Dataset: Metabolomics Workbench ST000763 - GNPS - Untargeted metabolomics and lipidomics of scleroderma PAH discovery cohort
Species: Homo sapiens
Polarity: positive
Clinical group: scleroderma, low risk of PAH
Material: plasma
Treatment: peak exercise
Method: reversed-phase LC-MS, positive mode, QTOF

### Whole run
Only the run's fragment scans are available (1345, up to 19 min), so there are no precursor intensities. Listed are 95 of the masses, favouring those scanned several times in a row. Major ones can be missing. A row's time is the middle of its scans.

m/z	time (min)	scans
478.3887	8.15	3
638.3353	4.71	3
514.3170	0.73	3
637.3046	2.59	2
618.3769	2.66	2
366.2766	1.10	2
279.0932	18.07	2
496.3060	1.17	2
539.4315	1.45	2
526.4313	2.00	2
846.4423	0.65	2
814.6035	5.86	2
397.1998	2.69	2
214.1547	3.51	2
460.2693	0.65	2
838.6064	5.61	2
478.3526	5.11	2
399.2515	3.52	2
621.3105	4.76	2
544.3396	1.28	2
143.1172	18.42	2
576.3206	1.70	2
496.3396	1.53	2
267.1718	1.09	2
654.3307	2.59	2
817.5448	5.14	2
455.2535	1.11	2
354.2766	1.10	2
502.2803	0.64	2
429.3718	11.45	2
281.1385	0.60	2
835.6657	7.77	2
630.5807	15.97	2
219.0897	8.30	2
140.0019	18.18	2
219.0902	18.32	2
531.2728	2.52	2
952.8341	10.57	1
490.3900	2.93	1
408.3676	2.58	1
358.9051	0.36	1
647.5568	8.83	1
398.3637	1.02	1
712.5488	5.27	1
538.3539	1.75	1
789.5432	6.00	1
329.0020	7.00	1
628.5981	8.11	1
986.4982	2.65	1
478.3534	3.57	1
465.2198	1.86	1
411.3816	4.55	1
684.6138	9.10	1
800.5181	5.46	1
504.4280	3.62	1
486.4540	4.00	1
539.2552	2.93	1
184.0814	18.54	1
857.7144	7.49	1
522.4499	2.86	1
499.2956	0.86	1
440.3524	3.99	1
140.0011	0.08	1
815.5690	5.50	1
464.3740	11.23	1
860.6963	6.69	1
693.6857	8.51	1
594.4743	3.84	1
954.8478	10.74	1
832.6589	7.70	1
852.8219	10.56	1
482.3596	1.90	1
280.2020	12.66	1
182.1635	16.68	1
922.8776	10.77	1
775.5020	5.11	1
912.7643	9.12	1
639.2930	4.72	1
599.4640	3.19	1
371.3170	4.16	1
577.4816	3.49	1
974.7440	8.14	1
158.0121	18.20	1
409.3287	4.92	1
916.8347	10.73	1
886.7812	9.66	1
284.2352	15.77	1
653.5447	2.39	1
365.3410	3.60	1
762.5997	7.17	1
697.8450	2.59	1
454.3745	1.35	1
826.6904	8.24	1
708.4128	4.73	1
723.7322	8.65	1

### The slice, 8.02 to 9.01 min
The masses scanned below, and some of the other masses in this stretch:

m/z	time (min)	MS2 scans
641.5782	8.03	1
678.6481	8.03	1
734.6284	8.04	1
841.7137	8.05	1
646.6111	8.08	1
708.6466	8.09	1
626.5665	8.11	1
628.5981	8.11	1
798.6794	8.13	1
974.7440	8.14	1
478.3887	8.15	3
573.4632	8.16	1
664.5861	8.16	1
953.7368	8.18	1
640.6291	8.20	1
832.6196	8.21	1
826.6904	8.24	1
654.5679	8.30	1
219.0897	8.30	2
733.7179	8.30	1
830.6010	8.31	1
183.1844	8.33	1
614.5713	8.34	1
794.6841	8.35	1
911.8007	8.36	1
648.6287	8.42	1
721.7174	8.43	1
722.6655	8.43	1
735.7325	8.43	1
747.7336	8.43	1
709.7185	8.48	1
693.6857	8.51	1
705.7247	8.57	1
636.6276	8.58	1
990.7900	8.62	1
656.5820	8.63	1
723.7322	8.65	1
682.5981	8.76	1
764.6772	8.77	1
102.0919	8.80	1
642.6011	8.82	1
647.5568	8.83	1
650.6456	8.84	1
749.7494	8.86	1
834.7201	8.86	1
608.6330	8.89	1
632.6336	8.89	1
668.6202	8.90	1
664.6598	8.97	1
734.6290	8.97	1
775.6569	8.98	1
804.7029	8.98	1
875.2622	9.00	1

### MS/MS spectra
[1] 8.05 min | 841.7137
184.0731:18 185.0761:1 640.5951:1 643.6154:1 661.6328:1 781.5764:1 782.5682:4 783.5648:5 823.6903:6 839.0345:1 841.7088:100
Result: Fragments are those of a sphingomyelin. Mass fits SM 44:2;O2, C49H97N2O6P, as [M+H]+.
Peaks:
- 184.0731: C5H15NO4P+
- 841.7088: precursor

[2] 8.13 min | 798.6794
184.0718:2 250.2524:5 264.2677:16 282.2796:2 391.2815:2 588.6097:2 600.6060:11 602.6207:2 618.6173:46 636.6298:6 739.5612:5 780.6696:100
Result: The ion is C47H92NO8+. Confidence 1.00.
Peaks:
- 250.2524: C17H32N+
- 264.2677: C18H34N+
- 600.6060: C41H78NO+
- 618.6173: C41H80NO2+
- 636.6298: C41H82NO3+
- 780.6696: C47H90NO7+

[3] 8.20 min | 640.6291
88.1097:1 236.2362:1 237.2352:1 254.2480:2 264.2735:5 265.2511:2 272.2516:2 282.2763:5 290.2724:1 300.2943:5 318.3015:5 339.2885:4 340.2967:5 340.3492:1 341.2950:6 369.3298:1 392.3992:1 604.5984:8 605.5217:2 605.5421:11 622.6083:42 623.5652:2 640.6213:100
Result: The ion is C40H82NO4+.

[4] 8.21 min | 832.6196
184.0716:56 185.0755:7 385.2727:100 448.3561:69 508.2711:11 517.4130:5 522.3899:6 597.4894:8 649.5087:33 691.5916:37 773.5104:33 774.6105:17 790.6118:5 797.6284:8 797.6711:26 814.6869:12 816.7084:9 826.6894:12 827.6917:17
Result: The ion is C49H87NO7P+. This scan alone may not settle the call.

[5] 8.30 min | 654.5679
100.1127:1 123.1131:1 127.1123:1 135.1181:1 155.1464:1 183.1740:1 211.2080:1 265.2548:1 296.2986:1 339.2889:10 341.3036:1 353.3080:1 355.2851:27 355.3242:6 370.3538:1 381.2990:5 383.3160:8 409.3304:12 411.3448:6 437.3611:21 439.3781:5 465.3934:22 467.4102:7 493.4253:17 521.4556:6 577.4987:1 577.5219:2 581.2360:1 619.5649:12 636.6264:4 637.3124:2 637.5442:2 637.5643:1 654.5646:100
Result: The ion is C39H76NO6+. Confidence 1.00.
Peaks:
- 339.2889: C21H39O3+
- 355.2851: C21H39O4+
- 381.2990: C23H41O4+
- 383.3160: C23H43O4+
- 409.3304: C25H45O4+
- 411.3448: C25H47O4+
- 437.3611: C27H49O4+
- 439.3781: C27H51O4+
- 465.3934: C29H53O4+
- 467.4102: C29H55O4+
- 493.4253: C31H57O4+
- 521.4556: C33H61O4+
- 577.5219: C37H69O4+
- 637.5442: C39H73O6+
- 654.5646: precursor

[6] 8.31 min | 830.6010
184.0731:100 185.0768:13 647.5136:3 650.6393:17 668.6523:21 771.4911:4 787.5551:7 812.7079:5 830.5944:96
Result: Tentative composition C47H86NNaO7P+. Confidence 0.90. Class: Glycerophospholipids. Another ion of the same compound would help confirm this.

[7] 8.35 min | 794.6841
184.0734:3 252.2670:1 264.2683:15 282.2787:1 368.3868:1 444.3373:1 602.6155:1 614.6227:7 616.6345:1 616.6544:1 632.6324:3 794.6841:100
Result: C48H92NO7+; most likely C48H93NO8 as [M+H-H2O]+. No structure assigned. Confidence 0.98.
Peaks:
- 252.2670: C17H34N+
- 264.2683: C18H34N+
- 282.2787: C18H36NO+
- 614.6227: C42H80NO+
- 632.6324: C42H82NO2+
- 794.6841: precursor

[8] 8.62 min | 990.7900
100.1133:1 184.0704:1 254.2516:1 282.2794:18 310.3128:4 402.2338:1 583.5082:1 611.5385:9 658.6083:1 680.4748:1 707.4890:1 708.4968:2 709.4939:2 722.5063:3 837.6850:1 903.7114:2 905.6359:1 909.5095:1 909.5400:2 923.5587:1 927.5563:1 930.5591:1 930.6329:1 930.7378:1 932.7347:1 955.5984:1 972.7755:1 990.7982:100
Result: Tentative composition C59H109NO8P+. Confidence 0.70.
Peaks:
- 100.1133: C6H14N+
- 282.2794: C18H36NO+
- 310.3128: C20H40NO+
- 583.5082: C39H67O3+
- 611.5385: C41H71O3+
- 708.4968: C40H71NO7P+
- 930.7378: C56H101NO7P+
- 972.7755: C59H107NO7P+
- 990.7982: precursor
Chance of each structure for C59H108NO8P [M+H]+:
- CCC=CCC=CCC=CCC=CCCCCCCC(=O)OC(COC=CCCCCCCCCCCCCCCCC)COP(=O)(O)OCCNC(=O)CCCCCCCCCCCCCCC, p=13%
- CCC=CCC=CCC=CCC=CCC=CCCCCCCCCCCCCCCCCCCCCCC(=O)OCC(O)COP(=O)(O)OCCNC(=O)CCCCCCCCCCCCCCC, p=4%
- CCCCCC=CCC=CCC=CCC=CCC=CCCC(=O)OC(COCCCCCCCCCCCCCCCC)COP(=O)(O)OCCNC(=O)CCCCCCCCCCCCCCC, p=4%
- none of these, p=79%

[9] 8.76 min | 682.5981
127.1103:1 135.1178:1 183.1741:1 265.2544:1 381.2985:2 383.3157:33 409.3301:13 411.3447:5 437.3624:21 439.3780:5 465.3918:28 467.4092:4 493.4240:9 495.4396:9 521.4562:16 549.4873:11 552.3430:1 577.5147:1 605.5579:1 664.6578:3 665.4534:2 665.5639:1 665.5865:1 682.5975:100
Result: [M+NH4]+ of TG 38:1, C41H76O6 (rule-based lipid annotation).
Peaks:
- 381.2985: C23H41O4+
- 383.3157: C23H43O4+
- 409.3301: C25H45O4+
- 411.3447: C25H47O4+
- 437.3624: C27H49O4+
- 439.3780: C27H51O4+
- 465.3918: C29H53O4+
- 467.4092: C29H55O4+
- 493.4240: C31H57O4+
- 495.4396: C31H59O4+
- 521.4562: C33H61O4+
- 549.4873: C35H65O4+
- 682.5975: precursor

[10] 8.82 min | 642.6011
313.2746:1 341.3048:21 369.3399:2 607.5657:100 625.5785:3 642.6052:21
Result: [M+NH4]+ of DG 18:0_18:0, C39H76O5 (rule-based lipid annotation).
Peaks:
- 341.3048: C21H41O3+
- 607.5657: C39H75O4+
- 642.6052: precursor

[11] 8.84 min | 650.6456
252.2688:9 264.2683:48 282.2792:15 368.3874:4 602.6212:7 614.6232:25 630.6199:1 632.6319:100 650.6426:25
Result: The fragments point to ceramide: Cer 18:1;O2/24:0, C42H83NO3, [M+H]+.
Peaks:
- 252.2688: C17H34N+
- 264.2683: C18H34N+
- 282.2792: C18H36NO+
- 602.6212: C41H80NO+
- 614.6232: C42H80NO+
- 632.6319: C42H82NO2+
- 650.6426: precursor

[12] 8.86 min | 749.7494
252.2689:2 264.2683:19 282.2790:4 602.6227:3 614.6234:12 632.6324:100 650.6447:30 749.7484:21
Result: Lipid Cer 48:2;O2 (C48H93NO3, [M+NH4]+); chains and positions are not fixed. Confidence 0.91.
Peaks:
- 264.2683: C18H34N+
- 632.6324: C42H82NO2+
- 650.6447: C42H84NO3+
- 749.7484: precursor

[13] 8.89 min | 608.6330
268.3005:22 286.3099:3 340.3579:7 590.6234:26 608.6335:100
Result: C40H82NO2+; most likely C40H81NO2 as [M+H]+. No structure assigned. Confidence 1.00. Class: Fatty Acyls.
Peaks:
- 268.3005: C18H38N+
- 286.3099: C18H40NO+
- 340.3579: C22H46NO+
- 590.6234: C40H80NO+
- 608.6335: precursor

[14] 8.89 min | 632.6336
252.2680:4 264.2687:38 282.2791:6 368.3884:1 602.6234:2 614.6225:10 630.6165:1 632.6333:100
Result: Appears at about the same time as scan 11, and the two masses fit one molecule, C42H83NO3, as [M+H]+ there and [M+H-H2O]+ here. That would make the ion C42H82NO2+.
Peaks:
- 252.2680: C17H34N+
- 264.2687: C18H34N+
- 282.2791: C18H36NO+
- 602.6234: C41H80NO+
- 614.6225: C42H80NO+
- 632.6333: precursor

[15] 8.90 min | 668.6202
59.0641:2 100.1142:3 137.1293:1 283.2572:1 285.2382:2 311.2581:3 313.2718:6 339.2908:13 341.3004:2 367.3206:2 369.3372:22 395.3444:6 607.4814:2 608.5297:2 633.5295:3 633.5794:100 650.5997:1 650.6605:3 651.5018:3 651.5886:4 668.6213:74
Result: The fragments point to diacylglycerol: DG 18:1_20:0, C41H78O5, [M+NH4]+.
Peaks:
- 313.2718: C19H37O3+
- 339.2908: C21H39O3+
- 369.3372: C23H45O3+
- 633.5794: C41H77O4+
- 651.5886: C41H79O5+
- 668.6213: precursor

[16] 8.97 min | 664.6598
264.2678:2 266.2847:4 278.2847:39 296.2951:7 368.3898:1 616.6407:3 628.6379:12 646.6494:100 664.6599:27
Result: C43H86NO3+; most likely C43H85NO3 as [M+H]+. No structure assigned. Confidence 0.99.
Peaks:
- 278.2847: C19H36N+
- 296.2951: C19H38NO+
- 628.6379: C43H82NO+
- 646.6494: C43H84NO2+
- 664.6599: precursor

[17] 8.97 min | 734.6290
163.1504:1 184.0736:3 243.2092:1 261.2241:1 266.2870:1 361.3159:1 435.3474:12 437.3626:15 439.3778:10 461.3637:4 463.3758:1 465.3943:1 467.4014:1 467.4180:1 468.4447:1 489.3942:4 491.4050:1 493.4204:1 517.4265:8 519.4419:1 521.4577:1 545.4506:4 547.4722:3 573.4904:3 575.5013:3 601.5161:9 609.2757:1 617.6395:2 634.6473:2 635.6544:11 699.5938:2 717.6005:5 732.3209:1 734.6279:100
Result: Lipid: TG 42:3 (C45H80O6, [M+NH4]+).
Peaks:
- 243.2092: C18H27+
- 435.3474: C27H47O4+
- 437.3626: C27H49O4+
- 439.3778: C27H51O4+
- 461.3637: C29H49O4+
- 463.3758: C29H51O4+
- 465.3943: C29H53O4+
- 489.3942: C31H53O4+
- 517.4265: C33H57O4+
- 519.4419: C33H59O4+
- 521.4577: C33H61O4+
- 547.4722: C35H63O4+
- 573.4904: C37H65O4+
- 575.5013: C37H67O4+
- 601.5161: C39H69O4+
- 634.6473: C42H84NO2+
- 699.5938: C45H79O5+
- 717.6005: C45H81O6+
- 734.6279: precursor

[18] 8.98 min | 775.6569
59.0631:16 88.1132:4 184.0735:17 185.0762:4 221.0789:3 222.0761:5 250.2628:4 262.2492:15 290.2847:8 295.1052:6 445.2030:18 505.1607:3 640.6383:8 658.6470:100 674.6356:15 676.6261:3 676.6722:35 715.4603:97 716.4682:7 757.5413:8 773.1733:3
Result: Tentative composition C47H87N2O6+. Another ion of the same compound would help confirm this.

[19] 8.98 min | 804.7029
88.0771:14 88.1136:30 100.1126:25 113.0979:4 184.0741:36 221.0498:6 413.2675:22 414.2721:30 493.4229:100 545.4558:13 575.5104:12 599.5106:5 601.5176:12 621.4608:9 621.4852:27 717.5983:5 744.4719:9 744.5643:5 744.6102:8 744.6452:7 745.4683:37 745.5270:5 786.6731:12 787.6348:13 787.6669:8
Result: The ion is best explained as C50H94NO6+.
Peaks:
- 88.0771: C4H10NO+
- 100.1126: C6H14N+
- 413.2675: C26H37O4+
- 493.4229: C31H57O4+
- 545.4558: C35H61O4+
- 601.5176: C39H69O4+
- 717.5983: C45H81O6+
- 744.6452: C47H86NO5+

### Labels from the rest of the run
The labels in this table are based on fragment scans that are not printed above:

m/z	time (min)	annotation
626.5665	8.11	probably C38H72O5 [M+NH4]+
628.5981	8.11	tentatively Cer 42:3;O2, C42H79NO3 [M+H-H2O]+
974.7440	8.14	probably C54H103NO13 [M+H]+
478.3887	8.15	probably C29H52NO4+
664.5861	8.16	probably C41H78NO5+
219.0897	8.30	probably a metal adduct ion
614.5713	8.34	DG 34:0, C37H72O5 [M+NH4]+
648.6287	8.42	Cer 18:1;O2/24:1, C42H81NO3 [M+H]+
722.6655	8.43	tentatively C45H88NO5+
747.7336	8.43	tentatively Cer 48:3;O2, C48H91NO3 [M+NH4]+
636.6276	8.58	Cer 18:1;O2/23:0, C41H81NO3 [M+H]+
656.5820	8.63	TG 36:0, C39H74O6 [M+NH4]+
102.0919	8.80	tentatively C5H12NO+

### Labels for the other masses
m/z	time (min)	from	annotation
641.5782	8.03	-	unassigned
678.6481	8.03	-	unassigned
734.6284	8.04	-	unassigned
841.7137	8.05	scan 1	SM 44:2;O2, C49H97N2O6P [M+H]+
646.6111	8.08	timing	probably [M+H]+ of the molecule that gives 628.5981 (tentatively Cer 42:3;O2)
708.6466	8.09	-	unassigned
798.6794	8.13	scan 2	C47H92NO8+
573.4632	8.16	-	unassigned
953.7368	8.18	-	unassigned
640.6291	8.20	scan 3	probably C40H82NO4+
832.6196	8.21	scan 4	probably C49H87NO7P+
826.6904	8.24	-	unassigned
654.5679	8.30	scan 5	C39H76NO6+
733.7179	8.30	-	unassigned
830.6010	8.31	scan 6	tentatively C47H86NNaO7P+
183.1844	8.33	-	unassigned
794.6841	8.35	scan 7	probably C48H93NO8 [M+H-H2O]+
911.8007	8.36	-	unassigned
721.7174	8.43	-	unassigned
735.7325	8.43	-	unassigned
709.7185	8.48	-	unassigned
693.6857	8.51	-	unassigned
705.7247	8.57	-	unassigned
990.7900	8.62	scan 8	tentatively C59H109NO8P+
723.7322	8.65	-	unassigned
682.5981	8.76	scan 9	TG 38:1, C41H76O6 [M+NH4]+
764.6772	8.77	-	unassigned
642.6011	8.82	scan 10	DG 18:0_18:0, C39H76O5 [M+NH4]+
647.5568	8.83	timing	probably [M+Na]+ of the molecule that gives 642.6011 (DG 18:0_18:0)
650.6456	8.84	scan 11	Cer 18:1;O2/24:0, C42H83NO3 [M+H]+
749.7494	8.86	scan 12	Cer 48:2;O2, C48H93NO3 [M+NH4]+
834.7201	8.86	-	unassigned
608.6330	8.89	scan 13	probably C40H81NO2 [M+H]+
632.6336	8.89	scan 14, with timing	probably [M+H-H2O]+ of the molecule that gives 650.6456 (Cer 18:1;O2/24:0)
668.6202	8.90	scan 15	DG 18:1_20:0, C41H78O5 [M+NH4]+
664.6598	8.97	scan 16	probably C43H85NO3 [M+H]+
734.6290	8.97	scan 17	TG 42:3, C45H80O6 [M+NH4]+
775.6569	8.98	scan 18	tentatively C47H87N2O6+
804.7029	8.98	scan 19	C50H94NO6+
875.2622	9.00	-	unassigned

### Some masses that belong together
- At 8.11 min, 2 masses probably come from one molecule, tentatively Cer 42:3;O2 (C42H79NO3): 628.5981 [M+H-H2O]+ and 646.6111 [M+H]+.
- At 8.82 min, 2 masses probably come from one molecule, DG 18:0_18:0 (C39H76O5): 642.6011 [M+NH4]+ and 647.5568 [M+Na]+.
- At 8.84 min, 2 masses probably come from one molecule, Cer 18:1;O2/24:0 (C42H83NO3): 650.6456 [M+H]+ and 632.6336 [M+H-H2O]+.